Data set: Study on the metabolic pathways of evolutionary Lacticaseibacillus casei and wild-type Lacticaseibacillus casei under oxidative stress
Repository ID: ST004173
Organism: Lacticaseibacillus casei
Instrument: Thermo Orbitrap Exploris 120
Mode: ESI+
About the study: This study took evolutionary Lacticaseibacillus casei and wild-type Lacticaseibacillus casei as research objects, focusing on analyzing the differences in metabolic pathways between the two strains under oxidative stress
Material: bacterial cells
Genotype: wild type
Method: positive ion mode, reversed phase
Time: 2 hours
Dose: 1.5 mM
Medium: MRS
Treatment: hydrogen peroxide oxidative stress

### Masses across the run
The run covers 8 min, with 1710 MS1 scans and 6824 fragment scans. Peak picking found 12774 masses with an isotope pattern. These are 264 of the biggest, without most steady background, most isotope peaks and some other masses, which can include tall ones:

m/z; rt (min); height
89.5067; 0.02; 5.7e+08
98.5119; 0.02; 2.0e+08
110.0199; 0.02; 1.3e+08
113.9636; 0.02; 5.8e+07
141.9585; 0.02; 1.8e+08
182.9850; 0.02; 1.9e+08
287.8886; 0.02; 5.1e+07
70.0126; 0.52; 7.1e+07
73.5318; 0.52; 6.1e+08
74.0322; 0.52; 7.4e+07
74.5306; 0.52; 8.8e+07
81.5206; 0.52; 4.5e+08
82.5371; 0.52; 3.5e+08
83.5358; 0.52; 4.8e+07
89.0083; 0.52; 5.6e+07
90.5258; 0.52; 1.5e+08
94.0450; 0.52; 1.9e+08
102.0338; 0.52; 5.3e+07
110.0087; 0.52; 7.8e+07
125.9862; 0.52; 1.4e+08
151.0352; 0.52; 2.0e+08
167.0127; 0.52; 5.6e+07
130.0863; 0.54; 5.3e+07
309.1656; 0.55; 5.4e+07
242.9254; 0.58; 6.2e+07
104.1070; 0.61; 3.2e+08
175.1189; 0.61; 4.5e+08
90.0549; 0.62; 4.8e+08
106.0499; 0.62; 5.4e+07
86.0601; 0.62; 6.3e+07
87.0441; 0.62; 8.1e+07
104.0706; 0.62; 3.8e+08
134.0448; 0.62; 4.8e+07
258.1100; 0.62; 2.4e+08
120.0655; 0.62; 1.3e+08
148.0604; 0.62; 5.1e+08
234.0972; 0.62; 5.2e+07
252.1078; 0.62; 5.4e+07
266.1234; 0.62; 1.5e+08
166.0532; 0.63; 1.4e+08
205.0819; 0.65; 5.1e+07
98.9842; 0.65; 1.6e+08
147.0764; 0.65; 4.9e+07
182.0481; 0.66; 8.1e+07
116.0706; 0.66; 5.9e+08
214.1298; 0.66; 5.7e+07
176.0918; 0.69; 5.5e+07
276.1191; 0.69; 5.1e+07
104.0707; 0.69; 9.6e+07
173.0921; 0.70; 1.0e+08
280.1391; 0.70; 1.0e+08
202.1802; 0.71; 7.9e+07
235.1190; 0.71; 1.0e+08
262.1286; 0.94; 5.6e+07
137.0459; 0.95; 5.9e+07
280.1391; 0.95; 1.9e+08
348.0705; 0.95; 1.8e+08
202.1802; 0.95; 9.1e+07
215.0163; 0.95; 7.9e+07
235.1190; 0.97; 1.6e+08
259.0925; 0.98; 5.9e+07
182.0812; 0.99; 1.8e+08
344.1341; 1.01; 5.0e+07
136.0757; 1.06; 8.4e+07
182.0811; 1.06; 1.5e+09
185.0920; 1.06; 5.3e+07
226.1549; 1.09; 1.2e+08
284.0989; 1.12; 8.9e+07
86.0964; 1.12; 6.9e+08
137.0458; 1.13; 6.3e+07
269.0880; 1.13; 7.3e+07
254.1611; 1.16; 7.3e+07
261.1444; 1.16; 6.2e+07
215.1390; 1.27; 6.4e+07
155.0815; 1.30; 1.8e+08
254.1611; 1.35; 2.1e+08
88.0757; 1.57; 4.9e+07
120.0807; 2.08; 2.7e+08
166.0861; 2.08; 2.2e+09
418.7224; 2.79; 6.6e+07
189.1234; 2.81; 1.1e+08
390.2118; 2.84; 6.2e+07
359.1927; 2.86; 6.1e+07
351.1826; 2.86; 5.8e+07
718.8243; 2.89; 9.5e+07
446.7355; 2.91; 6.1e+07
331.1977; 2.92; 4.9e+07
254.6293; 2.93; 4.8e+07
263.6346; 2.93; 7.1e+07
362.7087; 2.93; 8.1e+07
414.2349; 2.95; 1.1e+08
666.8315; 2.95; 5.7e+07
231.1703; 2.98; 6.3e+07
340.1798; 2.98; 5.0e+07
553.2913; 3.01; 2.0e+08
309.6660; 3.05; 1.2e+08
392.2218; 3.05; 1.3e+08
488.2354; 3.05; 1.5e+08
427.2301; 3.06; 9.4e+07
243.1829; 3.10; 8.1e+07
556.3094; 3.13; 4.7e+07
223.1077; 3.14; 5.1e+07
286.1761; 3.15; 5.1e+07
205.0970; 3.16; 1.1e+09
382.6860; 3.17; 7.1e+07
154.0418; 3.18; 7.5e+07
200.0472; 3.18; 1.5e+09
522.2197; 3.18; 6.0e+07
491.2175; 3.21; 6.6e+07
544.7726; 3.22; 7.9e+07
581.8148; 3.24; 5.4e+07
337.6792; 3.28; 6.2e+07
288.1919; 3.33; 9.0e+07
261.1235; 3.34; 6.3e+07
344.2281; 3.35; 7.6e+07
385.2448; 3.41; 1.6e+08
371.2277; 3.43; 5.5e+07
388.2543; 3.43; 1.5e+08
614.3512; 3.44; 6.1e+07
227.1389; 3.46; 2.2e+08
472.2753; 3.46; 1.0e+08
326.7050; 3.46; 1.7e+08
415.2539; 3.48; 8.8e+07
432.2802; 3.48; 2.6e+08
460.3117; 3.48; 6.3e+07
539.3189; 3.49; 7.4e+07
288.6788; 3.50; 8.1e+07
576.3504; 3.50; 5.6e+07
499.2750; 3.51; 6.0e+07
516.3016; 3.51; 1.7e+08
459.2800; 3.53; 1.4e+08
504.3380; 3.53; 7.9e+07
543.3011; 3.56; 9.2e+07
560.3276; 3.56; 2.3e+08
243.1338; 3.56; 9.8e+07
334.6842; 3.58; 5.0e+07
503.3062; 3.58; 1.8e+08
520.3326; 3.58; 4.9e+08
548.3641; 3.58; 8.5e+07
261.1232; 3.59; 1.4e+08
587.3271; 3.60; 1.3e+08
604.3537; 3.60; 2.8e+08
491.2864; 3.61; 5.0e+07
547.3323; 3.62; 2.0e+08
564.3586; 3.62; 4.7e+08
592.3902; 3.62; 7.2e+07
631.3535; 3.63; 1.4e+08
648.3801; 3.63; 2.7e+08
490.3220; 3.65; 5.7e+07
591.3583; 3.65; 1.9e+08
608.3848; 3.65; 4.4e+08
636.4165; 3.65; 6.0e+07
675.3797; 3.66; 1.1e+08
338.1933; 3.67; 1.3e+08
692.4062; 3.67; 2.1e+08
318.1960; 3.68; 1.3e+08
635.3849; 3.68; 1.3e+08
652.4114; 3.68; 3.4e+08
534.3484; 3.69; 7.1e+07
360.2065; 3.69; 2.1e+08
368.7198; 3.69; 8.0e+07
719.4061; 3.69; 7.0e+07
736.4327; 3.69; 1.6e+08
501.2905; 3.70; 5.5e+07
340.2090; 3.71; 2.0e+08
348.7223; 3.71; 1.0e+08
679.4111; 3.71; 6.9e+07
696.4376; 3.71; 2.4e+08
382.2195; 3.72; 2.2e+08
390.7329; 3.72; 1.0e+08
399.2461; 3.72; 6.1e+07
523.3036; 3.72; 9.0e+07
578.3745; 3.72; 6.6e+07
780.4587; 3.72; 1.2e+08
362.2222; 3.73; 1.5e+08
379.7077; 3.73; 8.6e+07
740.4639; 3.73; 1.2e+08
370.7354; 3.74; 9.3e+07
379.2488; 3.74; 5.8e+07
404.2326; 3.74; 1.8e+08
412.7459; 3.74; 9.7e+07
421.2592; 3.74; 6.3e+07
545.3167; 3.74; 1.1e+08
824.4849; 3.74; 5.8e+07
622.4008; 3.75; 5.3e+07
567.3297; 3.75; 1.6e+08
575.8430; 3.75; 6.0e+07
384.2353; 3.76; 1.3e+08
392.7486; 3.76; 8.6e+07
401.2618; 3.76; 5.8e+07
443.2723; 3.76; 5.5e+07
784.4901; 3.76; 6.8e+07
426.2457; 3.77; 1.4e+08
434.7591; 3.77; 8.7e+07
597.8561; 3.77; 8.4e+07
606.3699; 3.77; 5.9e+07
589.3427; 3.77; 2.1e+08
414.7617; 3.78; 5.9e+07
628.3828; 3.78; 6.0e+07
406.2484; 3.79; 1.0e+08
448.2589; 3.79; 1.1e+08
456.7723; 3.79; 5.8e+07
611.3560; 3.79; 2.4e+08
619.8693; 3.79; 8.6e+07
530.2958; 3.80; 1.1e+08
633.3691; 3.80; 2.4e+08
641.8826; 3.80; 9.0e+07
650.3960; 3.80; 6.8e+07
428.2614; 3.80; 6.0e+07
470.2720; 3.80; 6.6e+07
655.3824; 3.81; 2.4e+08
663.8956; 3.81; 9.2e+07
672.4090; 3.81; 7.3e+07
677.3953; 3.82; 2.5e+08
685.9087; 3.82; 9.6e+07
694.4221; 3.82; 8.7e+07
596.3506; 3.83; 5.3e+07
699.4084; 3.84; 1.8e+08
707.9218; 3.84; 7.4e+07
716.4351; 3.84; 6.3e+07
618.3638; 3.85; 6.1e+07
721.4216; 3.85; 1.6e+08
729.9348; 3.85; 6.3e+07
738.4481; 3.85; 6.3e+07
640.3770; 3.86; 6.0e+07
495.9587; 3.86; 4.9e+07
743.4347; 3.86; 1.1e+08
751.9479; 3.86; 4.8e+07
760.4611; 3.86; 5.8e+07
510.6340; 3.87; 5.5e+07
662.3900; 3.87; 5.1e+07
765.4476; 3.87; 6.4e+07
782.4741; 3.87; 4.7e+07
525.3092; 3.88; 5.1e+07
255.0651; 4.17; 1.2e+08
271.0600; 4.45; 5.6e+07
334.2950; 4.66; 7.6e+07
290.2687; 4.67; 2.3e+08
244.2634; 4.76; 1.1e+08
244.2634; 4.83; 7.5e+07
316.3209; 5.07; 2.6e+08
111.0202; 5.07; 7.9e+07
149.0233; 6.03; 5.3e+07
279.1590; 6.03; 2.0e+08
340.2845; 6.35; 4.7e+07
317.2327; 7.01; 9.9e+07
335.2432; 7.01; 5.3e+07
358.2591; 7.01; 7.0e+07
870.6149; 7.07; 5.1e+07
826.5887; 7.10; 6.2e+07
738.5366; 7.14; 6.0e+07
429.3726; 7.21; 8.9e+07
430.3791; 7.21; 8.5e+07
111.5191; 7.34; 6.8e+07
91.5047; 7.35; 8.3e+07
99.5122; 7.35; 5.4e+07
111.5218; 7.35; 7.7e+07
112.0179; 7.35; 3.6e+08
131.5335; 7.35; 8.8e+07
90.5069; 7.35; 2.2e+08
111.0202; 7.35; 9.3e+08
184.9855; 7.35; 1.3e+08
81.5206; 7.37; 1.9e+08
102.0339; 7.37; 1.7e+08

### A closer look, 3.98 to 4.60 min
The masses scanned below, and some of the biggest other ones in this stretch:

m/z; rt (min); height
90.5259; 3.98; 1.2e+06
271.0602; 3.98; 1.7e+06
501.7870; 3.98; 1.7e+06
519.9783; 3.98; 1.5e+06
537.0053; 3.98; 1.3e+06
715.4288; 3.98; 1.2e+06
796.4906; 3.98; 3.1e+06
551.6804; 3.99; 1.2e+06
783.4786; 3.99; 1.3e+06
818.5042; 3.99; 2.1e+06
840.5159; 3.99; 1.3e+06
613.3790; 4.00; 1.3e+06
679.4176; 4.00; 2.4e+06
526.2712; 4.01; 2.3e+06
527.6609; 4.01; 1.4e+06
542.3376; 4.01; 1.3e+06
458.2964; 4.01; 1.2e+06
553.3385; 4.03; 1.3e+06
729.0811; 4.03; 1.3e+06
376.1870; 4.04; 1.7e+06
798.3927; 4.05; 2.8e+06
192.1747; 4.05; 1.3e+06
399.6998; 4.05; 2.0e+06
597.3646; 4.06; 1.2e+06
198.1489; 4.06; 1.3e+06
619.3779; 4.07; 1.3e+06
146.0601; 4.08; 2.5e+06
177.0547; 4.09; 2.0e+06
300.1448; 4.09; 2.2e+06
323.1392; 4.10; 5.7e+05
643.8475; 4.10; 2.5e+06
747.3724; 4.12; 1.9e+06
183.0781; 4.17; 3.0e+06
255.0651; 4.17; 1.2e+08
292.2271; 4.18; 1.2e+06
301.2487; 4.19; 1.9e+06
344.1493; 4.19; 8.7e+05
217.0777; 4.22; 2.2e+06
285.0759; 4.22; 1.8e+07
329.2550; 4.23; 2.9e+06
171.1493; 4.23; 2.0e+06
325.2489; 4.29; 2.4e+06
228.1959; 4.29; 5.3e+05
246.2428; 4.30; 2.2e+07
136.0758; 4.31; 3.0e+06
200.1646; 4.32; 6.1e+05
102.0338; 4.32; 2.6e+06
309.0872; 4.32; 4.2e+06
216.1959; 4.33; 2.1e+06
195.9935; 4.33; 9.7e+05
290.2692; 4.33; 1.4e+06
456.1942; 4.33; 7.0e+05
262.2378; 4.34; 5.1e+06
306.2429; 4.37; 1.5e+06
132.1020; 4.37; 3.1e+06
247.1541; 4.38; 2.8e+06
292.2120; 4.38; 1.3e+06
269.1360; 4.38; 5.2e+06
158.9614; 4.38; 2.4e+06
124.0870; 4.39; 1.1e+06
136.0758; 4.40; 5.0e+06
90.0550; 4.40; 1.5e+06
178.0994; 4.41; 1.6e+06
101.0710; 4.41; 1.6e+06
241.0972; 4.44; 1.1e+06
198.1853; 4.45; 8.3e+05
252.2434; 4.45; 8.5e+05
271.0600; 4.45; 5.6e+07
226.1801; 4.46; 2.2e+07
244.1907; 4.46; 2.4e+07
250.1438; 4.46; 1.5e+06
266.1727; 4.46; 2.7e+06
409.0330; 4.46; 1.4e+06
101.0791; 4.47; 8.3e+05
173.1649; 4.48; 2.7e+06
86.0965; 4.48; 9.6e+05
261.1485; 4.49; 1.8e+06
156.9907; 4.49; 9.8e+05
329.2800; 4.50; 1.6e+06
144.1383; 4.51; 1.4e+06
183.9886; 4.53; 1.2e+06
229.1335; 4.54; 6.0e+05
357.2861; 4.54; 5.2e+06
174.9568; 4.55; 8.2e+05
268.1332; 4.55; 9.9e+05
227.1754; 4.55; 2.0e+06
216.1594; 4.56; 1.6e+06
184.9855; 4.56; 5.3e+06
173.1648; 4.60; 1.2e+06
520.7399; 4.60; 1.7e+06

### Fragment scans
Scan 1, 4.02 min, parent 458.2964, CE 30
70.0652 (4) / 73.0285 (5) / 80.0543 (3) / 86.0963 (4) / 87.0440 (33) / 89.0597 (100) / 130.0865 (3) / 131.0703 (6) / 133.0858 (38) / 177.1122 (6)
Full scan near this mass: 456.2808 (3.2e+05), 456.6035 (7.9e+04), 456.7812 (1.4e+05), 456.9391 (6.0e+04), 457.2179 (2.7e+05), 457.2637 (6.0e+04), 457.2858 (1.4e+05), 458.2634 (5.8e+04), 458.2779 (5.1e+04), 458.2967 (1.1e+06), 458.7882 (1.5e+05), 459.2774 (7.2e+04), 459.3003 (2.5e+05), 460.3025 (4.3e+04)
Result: Ion C20H44NO10+, likely [M+NH4]+ of C20H40O10; structure open. (p = 0.91).
Chance of each structure:
0.15 1,4,7,10,13,16,19,22,25,28-decaoxacyclotriacontane, C1COCCOCCOCCOCCOCCOCCOCCOCCOCCO1 as [M+NH4]+
0.11 NCCOCCOCCOCCOCCOCCOCCOCCOCCOCCO as [M+H]+
0.08 C=COCCOCCOCCOCCOCCOCCOCCOCCOCCO as [M+NH4]+ (in silico)
0.66 not listed

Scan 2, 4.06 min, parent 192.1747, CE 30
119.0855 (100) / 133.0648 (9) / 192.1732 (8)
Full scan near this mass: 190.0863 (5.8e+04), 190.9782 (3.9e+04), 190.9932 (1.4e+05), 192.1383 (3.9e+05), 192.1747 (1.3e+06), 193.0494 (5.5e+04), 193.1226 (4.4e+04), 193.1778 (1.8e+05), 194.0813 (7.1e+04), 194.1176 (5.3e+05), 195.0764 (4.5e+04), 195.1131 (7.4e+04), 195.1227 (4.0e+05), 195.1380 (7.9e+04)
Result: Ion formula C13H22N+; adduct and structure open. (p = 0.98)

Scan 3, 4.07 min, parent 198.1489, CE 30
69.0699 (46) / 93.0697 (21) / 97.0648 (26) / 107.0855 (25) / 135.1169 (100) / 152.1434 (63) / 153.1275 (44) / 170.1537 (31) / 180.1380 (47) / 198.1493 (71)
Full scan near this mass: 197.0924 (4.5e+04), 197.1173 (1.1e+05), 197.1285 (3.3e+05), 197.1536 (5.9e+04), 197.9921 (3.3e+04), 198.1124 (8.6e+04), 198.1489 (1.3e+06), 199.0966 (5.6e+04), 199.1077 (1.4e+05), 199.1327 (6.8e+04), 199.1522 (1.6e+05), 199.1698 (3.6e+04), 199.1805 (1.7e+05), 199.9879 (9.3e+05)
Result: Assigned ions: 152.1434 C10H18N+, 135.1169 C10H15+. Ion formula C11H20NO2+; adduct and structure open. (p = 1.00).
Chance of each structure for C11H19NO2 [M+H]+:
0.11 azacyclododecane-2,12-dione, O=C1CCCCCCCCCC(=O)N1
0.89 not listed

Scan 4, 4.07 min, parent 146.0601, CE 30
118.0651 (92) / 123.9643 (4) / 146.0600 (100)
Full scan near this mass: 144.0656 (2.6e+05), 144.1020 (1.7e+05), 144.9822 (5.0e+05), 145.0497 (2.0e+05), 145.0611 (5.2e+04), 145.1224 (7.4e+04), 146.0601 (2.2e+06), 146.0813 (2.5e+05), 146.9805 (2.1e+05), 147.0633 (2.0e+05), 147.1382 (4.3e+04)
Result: Ion formula C9H8NO+; adduct and structure open. (p = 1.00)

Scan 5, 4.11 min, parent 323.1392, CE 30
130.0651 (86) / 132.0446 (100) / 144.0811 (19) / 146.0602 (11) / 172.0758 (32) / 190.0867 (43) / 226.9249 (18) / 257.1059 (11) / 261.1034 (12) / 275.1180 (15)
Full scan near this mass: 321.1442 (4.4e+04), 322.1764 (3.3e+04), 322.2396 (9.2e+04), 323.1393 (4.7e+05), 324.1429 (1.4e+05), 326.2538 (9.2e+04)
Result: Assigned ions: 190.0867 C11H12NO2+, 132.0446 C8H6NO+, 130.0651 C9H8N+. Tentative composition C19H19N2O3+. (p = 0.88)

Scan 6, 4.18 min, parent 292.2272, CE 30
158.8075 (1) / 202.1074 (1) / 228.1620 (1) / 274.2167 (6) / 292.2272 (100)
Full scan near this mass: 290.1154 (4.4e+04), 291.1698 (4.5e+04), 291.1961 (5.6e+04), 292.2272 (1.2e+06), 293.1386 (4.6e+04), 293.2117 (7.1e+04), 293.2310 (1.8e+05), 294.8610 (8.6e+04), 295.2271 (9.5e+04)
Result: Ion formula C18H30NO2+; adduct and structure open. (p = 0.97).
Chance of each structure:
0.06 CC12CCC3C(CCC4NC(=O)CCC43C)C1CCC2O as [M+H]+
0.04 CC12CCC3C(CCC4C(=O)NCCC43C)C1CCC2O as [M+H]+
0.03 CC12CCC3C(CCC45CC34CCC5=O)C1CCC2O as [M+NH4]+
0.87 not listed

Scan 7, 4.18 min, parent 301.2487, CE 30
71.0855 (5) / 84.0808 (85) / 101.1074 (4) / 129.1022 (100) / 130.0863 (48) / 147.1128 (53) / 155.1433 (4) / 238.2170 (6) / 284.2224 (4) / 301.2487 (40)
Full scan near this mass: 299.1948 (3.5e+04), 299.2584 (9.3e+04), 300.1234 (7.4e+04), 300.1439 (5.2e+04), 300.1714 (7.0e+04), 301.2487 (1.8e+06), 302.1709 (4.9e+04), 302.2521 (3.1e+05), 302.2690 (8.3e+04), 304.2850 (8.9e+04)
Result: Fragment formulas: 238.2170 C15H28NO+, 147.1128 C6H15N2O2+, 130.0863 C6H12NO2+, 129.1022 C6H13N2O+, 84.0808 C5H10N+, 71.0855 C5H11+. Putatively Lys-C10:0 (C16H32N2O3, [M+H]+): CCCCCCCCCC(=O)NC(CCCCN)C(=O)O The spectrum does not separate it from C10:0 N-Acyl Lysine (CCCCCCCCCC(=O)NCCCCC(N)C(=O)O).

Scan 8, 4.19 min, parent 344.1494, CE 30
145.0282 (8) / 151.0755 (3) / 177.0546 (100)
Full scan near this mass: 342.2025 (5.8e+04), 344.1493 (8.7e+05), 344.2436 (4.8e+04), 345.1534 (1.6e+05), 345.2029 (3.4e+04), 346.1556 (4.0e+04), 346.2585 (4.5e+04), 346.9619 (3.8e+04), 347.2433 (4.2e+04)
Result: Assigned ions: 177.0546 C10H9O3+, 145.0282 C9H5O2+. Ion formula C19H22NO5+; adduct and structure open. (p = 1.00)

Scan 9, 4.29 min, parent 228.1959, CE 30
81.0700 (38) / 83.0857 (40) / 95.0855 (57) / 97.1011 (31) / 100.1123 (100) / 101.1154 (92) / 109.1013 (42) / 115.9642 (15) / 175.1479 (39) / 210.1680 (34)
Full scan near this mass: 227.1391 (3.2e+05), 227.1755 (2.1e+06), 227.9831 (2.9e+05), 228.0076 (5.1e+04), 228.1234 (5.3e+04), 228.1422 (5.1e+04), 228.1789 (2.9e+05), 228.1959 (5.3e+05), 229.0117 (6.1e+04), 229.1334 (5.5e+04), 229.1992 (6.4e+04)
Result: Fragment formulas: 109.1013 C8H13+, 100.1123 C6H14N+, 95.0855 C7H11+. Ion C13H26NO2+, likely [M+H]+ of C13H25NO2; structure open. (p = 0.84) The spectrum may be mixed.
Chance of each structure for C13H25NO2 [M+H]+:
0.24 13-aminotridec-8-enoic acid, NCCCCC=CCCCCCCC(=O)O
0.76 not listed

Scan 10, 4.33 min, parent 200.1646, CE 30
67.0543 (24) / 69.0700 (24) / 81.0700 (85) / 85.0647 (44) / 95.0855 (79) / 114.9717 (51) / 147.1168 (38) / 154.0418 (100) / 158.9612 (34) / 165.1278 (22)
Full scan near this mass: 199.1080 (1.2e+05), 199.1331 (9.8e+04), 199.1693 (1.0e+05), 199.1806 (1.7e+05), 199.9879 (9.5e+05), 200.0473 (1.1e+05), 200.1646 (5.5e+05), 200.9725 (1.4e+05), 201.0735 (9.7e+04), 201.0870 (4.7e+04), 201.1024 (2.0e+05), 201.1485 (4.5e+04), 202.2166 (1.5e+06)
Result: Tentative composition C11H22NO2+. The call may need more than this one scan. (p = 0.83) The spectrum may be mixed.

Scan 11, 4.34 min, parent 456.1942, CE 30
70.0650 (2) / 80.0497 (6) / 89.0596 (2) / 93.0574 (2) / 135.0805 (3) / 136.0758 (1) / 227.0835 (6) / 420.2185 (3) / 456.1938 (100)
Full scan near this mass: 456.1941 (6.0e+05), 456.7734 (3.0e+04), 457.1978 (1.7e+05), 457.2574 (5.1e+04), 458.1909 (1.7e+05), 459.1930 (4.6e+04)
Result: Precursor loses HCl to 420.2185. Low-mass fragments fit 136.0758 C8H10NO+, 135.0805 C9H11O+, 89.0596 C4H9O2+, 80.0497 C5H6N+, 70.0650 C4H8N+. Commonly read as 136.0758 (tyrosine immonium), 89.0596 (polyethylene glycol unit), 70.0650 (proline immonium), though other structures fit.

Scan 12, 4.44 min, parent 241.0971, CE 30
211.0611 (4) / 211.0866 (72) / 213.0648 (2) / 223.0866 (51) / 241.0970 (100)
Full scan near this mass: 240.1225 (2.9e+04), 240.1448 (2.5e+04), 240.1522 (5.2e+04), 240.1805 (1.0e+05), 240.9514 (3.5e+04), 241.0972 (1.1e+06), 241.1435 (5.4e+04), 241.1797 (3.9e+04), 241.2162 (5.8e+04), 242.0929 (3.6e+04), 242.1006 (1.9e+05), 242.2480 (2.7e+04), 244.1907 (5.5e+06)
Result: Fragments: 223.0866 C14H11N2O+, 211.0866 C13H11N2O+. Ion C14H13N2O2+, likely [M+H]+ of C14H12N2O2; structure open. (p = 0.98).
Chance of each structure for C14H12N2O2 [M+H]+:
0.21 3-hydroxy-1-(9H-pyrido[3,4-b]indol-1-yl)propan-1-one, O=C(CCO)c1nccc2c1[nH]c1ccccc12 (in silico)
0.79 not listed

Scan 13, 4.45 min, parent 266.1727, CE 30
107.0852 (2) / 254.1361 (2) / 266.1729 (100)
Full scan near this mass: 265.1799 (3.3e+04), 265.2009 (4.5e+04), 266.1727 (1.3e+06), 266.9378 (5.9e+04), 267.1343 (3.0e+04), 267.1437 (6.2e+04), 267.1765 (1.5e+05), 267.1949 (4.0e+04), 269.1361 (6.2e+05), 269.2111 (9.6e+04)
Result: Ion formula C13H25NNaO3+; adduct and structure open. This ion alone may not settle the call. (p = 0.97)

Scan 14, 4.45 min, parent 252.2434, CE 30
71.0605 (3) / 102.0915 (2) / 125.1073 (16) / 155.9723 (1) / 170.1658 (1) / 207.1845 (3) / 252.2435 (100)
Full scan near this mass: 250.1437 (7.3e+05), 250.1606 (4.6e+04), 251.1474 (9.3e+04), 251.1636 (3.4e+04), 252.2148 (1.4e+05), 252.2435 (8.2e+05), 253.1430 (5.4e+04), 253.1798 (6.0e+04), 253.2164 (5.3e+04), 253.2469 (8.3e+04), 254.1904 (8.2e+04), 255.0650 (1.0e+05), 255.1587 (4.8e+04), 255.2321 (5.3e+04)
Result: Peaks explained: 170.1658 C9H20N3+, 125.1073 C7H13N2+, 71.0605 C3H7N2+. Ion C15H30N3+, likely [M+H]+ of C15H29N3; structure open. (p = 0.91).
Chance of each structure for C15H29N3 [M+H]+:
0.51 2,3-dicyclohexyl-1,1-dimethylguanidine, CN(C)C(=NC1CCCCC1)NC1CCCCC1
0.49 not listed

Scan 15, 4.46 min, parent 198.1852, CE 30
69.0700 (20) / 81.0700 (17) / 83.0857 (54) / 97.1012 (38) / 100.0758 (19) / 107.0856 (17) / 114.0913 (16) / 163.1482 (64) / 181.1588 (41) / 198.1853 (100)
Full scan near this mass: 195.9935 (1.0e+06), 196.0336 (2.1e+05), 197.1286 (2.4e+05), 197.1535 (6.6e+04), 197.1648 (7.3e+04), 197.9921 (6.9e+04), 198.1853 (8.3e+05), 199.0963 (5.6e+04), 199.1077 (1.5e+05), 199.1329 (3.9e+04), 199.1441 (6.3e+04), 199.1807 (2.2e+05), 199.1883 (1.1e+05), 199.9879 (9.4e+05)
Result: Assigned product ions: 181.1588 C12H21O+, 163.1482 C12H19+, 97.1012 C7H13+, 83.0857 C6H11+. Ion formula C12H24NO+; adduct and structure open. (p = 1.00)

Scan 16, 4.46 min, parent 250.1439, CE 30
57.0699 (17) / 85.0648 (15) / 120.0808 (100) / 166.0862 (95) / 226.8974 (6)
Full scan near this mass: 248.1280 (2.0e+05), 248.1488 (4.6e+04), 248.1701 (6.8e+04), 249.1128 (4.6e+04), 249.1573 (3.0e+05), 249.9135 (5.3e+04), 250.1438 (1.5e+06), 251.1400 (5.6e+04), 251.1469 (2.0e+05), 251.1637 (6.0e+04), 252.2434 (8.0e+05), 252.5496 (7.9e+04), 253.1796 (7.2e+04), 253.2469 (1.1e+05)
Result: Assigned product ions: 166.0862 C9H12NO2+, 120.0808 C8H10N+, 57.0699 C4H9+. Ion formula C14H20NO3+; adduct and structure open. (p = 1.00)

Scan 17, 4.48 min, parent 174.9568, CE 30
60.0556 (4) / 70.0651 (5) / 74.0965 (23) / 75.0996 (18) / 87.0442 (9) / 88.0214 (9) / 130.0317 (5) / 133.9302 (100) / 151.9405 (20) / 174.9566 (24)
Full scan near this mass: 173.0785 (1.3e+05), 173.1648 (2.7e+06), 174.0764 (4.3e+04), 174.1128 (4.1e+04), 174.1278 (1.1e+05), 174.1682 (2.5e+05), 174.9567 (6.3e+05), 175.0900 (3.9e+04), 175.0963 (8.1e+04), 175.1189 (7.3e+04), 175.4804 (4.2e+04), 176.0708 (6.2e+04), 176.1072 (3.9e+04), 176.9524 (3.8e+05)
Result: Reads as inorganic or metal-containing ion. (p = 0.80)

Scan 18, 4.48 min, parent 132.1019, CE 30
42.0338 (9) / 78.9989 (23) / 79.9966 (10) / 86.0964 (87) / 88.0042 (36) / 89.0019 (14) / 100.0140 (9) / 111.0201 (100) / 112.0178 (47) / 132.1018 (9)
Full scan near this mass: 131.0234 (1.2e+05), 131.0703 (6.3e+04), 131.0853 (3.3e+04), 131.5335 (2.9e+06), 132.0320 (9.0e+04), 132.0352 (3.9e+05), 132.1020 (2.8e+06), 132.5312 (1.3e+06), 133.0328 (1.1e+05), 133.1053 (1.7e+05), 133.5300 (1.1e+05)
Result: Ion formula C6H14NO2+; adduct and structure open. This scan alone may not settle the call. Some main peaks are unassigned, so the spectrum may be mixed. The spectrum may be mixed.

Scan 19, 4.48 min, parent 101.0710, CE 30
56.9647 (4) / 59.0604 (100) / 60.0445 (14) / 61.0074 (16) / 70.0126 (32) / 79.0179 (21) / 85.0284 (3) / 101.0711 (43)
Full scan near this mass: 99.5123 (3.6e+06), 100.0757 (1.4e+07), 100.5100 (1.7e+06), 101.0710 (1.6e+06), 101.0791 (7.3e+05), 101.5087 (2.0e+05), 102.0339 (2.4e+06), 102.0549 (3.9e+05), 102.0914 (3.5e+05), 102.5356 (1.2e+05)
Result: Precursor loses C2H2O to 59.0604. Low-mass fragments fit 60.0445 C2H6NO+, 59.0604 C2H7N2+. The spectrum may be mixed.

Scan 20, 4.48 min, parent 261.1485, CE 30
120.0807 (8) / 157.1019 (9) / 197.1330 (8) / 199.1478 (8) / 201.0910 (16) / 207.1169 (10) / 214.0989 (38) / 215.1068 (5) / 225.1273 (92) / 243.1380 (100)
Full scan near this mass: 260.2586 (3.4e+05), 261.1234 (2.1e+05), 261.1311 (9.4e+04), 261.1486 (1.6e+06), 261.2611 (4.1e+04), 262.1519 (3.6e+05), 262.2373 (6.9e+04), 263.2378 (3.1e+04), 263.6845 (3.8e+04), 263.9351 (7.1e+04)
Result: Ion C16H21O3+, likely [M+H]+ of C16H20O3; structure open. (p = 0.77)

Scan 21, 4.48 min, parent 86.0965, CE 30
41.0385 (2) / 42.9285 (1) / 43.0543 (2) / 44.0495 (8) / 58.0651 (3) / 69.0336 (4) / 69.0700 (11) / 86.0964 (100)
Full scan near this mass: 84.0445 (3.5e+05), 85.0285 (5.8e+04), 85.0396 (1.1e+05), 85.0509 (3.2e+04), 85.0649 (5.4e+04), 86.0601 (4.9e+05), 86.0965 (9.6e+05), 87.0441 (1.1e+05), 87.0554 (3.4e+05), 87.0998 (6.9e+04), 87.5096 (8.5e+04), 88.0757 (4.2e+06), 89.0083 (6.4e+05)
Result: Fragment formulas: 69.0700 C5H9+, 58.0651 C3H8N+, 44.0495 C2H6N+, 43.0543 C3H7+, 41.0385 C3H5+. Ion C5H12N+, likely [M+H]+ of C5H11N; structure open. (p = 0.77)

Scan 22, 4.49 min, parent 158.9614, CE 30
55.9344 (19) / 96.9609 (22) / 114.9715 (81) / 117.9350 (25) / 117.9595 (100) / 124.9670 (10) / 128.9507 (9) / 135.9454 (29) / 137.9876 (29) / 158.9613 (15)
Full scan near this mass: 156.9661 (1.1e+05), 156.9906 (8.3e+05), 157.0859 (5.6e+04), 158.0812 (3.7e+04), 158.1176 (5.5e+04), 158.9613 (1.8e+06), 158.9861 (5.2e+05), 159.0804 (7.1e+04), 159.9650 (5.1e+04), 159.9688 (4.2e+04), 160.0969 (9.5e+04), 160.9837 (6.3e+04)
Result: Reads as salt cluster ion. (p = 0.80)

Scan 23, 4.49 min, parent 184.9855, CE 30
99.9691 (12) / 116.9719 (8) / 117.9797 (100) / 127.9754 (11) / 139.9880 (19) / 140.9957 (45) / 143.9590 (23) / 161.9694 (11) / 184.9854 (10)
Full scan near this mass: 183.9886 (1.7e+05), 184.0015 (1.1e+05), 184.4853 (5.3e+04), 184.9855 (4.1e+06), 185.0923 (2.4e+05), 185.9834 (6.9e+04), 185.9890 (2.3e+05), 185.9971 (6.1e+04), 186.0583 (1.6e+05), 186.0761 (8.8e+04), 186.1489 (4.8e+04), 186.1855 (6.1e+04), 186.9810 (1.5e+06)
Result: Reads as inorganic or metal-containing ion. (p = 0.80)

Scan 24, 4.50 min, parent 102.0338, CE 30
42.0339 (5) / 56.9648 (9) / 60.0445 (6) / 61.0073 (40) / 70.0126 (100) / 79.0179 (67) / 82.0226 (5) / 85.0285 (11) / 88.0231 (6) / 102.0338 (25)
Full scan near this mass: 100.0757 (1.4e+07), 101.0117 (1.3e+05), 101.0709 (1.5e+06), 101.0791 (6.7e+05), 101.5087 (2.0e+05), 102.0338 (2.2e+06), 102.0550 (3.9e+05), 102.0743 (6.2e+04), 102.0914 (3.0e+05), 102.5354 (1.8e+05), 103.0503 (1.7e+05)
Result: No confident match or formula.

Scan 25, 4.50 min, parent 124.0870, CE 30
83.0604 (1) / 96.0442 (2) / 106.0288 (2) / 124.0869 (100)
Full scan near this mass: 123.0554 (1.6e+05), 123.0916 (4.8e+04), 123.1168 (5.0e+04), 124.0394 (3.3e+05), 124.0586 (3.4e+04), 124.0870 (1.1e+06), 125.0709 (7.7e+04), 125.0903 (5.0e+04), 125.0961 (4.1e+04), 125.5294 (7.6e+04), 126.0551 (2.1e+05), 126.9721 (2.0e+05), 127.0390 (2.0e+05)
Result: Ion formula C6H10N3+; adduct and structure open. This scan alone may not settle the call.

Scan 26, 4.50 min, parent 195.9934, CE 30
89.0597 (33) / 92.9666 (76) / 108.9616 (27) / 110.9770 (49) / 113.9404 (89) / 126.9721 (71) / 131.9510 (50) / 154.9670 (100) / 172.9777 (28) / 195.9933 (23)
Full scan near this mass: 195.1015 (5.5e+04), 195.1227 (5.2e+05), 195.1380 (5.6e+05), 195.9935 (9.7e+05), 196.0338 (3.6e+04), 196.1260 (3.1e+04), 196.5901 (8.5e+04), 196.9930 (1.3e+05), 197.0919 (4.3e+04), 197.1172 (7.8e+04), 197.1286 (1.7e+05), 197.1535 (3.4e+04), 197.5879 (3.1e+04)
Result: Reads as inorganic or metal-containing ion. (p = 0.80)

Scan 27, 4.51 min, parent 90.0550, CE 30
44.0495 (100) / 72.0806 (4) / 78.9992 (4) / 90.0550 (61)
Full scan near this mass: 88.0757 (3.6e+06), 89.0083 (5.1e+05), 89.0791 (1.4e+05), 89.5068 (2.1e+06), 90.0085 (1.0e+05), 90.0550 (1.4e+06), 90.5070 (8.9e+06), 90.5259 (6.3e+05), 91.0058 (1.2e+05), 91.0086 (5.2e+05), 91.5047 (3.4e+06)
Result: Ion C3H8NO2+, likely [M+H]+ of C3H7NO2; structure open. (p = 0.77) The spectrum may be mixed.
Chance of each structure for C3H7NO2 [M+H]+:
0.34 Sarcosine, CNCC(=O)O
0.66 not listed

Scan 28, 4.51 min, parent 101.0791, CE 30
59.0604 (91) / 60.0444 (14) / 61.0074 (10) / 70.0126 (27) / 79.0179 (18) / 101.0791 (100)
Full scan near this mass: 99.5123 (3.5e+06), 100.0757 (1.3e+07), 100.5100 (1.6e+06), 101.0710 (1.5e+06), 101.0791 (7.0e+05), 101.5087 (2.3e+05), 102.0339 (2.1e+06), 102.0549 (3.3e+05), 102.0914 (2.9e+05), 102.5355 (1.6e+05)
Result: Unknown. The spectrum may be mixed.

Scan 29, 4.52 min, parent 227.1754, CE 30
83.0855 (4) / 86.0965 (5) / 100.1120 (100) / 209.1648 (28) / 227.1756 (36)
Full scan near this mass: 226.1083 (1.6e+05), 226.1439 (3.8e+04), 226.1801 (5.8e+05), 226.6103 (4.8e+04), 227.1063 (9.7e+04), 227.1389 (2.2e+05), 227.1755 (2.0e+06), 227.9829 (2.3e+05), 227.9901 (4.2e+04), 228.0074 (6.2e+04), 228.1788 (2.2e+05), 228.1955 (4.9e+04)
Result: Assigned ions: 209.1648 C12H21N2O+, 100.1120 C6H14N+, 86.0965 C5H12N+. Tentatively 1,8-diazacyclotetradecane-2,7-dione, O=C1CCCCC(=O)NCCCCCCN1 (C12H22N2O2, [M+H]+). (p = 0.53).
Chance of each structure for C12H22N2O2 [M+H]+:
0.53 1,8-diazacyclotetradecane-2,7-dione, O=C1CCCCC(=O)NCCCCCCN1
0.47 not listed

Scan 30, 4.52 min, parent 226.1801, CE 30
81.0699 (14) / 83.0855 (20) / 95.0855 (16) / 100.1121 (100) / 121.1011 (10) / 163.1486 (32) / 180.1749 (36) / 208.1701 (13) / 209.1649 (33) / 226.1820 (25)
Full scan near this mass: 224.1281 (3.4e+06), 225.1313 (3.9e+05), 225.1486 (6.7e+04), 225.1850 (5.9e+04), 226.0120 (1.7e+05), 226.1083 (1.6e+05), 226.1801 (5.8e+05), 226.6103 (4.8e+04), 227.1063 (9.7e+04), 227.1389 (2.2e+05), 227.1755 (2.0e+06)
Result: Peaks explained: 180.1749 C12H22N+, 163.1486 C12H19+, 100.1121 C6H14N+, 95.0855 C7H11+, 83.0855 C6H11+, 81.0699 C6H9+. Tentative composition C13H24NO2+. (p = 0.55)

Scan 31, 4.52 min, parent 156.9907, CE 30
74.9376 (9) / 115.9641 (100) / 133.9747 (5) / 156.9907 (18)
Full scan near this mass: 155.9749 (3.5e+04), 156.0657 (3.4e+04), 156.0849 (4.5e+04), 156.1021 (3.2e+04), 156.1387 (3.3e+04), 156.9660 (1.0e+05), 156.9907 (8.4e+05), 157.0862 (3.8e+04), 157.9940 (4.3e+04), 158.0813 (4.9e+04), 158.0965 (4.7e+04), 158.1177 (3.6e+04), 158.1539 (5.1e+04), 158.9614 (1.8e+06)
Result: Reads as inorganic or metal-containing ion. (p = 0.80)

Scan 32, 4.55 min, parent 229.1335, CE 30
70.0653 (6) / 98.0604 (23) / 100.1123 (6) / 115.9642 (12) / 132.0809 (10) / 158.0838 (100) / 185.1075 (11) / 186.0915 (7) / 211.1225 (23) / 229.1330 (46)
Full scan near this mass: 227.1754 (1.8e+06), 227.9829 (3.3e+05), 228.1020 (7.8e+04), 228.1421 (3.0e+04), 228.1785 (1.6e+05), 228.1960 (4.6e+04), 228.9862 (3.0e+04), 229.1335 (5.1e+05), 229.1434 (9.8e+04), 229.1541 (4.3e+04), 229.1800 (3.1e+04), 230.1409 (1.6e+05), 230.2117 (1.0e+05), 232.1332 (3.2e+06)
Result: Fragments: 211.1225 C14H15N2+, 186.0915 C12H12NO+, 185.1075 C12H13N2+, 132.0809 C9H10N+, 98.0604 C5H8NO+, 70.0653 C4H8N+. Ion C14H17N2O+, likely [M+H]+ of C14H16N2O; structure open. (p = 0.72)

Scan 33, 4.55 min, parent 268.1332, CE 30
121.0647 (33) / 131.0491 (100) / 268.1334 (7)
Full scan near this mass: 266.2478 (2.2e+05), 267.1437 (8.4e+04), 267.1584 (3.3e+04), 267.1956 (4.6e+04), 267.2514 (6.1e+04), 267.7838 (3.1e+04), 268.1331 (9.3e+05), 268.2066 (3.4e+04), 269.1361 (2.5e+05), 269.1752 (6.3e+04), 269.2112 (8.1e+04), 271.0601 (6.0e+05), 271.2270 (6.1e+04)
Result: Assigned ions: 131.0491 C9H7O+, 121.0647 C8H9O+. Ion formula C17H18NO2+; adduct and structure open. (p = 1.00)

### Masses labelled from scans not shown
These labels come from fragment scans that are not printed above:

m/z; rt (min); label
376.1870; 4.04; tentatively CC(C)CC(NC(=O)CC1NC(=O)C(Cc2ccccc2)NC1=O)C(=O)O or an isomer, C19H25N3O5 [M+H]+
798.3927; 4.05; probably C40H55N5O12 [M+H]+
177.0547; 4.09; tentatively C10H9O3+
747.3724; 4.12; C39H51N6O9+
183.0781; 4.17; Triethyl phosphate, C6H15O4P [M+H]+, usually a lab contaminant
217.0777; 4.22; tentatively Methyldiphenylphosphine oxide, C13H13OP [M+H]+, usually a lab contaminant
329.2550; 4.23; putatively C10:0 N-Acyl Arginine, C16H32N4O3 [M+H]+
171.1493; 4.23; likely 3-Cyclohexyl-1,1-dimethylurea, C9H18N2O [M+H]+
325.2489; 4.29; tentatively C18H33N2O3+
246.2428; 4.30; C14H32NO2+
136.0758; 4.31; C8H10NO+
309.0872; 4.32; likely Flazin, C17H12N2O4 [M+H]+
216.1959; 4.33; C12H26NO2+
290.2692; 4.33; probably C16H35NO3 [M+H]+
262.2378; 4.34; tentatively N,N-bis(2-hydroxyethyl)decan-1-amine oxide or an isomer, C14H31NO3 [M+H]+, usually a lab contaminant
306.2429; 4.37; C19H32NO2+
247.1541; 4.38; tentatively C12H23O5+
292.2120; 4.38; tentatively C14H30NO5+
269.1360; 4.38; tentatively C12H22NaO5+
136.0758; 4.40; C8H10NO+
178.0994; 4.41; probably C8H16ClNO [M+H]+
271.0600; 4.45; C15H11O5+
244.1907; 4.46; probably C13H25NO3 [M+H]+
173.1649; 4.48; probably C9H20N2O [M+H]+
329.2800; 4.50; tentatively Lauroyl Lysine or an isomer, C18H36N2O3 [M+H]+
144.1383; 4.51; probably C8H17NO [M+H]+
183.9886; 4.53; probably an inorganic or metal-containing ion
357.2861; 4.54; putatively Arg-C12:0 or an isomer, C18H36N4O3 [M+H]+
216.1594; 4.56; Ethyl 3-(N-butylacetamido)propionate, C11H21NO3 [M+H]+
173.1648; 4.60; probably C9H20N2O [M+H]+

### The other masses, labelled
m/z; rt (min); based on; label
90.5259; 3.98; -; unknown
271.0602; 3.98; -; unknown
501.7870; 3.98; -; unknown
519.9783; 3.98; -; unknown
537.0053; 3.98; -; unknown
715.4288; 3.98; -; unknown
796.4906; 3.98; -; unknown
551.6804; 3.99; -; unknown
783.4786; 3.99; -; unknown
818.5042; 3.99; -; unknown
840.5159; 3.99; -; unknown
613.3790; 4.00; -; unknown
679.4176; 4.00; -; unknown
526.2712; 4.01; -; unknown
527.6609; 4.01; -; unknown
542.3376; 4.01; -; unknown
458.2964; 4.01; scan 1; probably C20H40O10 [M+NH4]+
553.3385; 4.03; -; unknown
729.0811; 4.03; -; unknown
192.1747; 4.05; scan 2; C13H22N+
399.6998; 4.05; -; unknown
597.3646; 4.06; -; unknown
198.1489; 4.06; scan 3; C11H20NO2+
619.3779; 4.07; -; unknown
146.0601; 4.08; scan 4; C9H8NO+
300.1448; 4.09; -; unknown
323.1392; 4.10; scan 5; tentatively C19H19N2O3+
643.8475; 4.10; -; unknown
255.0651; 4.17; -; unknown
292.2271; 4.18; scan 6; C18H30NO2+
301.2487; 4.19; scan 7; putatively Lys-C10:0 or an isomer, C16H32N2O3 [M+H]+
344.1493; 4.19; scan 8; C19H22NO5+
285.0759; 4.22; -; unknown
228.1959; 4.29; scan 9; probably C13H25NO2 [M+H]+ (the spectrum may be mixed)
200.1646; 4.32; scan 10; tentatively C11H22NO2+ (the spectrum may be mixed)
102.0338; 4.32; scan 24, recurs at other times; unknown (perhaps background, or a peak's tail)
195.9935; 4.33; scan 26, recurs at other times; probably an inorganic or metal-containing ion (perhaps background, or a peak's tail)
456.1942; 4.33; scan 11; unknown
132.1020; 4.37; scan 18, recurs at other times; probably C6H14NO2+ (the spectrum may be mixed) (perhaps background, or a peak's tail)
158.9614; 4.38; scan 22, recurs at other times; probably a salt cluster ion (perhaps background, or a peak's tail)
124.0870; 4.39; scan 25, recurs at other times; probably C6H10N3+ (perhaps background, or a peak's tail)
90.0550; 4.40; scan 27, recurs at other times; probably C3H7NO2 [M+H]+ (the spectrum may be mixed) (perhaps background, or a peak's tail)
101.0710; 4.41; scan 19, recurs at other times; unknown (perhaps background, or a peak's tail)
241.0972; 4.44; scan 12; probably C14H12N2O2 [M+H]+
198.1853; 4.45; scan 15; C12H24NO+
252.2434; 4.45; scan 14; probably C15H29N3 [M+H]+
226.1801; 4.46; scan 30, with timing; probably [M+H-H2O]+ of the molecule that gives 244.1907 (C13H25NO3)
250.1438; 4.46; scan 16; C14H20NO3+
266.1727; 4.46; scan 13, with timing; probably [M+Na]+ of the molecule that gives 244.1907 (C13H25NO3)
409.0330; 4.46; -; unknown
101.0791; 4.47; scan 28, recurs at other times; unknown (perhaps background, or a peak's tail)
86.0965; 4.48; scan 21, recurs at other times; probably C5H11N [M+H]+ (perhaps background, or a peak's tail)
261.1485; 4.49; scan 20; probably C16H20O3 [M+H]+
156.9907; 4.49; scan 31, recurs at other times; probably an inorganic or metal-containing ion (perhaps background, or a peak's tail)
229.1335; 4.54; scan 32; probably C14H16N2O [M+H]+
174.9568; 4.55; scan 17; probably an inorganic or metal-containing ion
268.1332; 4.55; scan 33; C17H18NO2+
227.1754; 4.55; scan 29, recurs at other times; tentatively 1,8-diazacyclotetradecane-2,7-dione, C12H22N2O2 [M+H]+, usually a lab contaminant (perhaps background, or a peak's tail)
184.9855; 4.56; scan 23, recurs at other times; probably an inorganic or metal-containing ion (perhaps background, or a peak's tail)
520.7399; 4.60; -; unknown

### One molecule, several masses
- At 4.46 min, 3 masses probably come from one molecule, C13H25NO3: 244.1907 [M+H]+, 266.1727 [M+Na]+ and 226.1801 [M+H-H2O]+.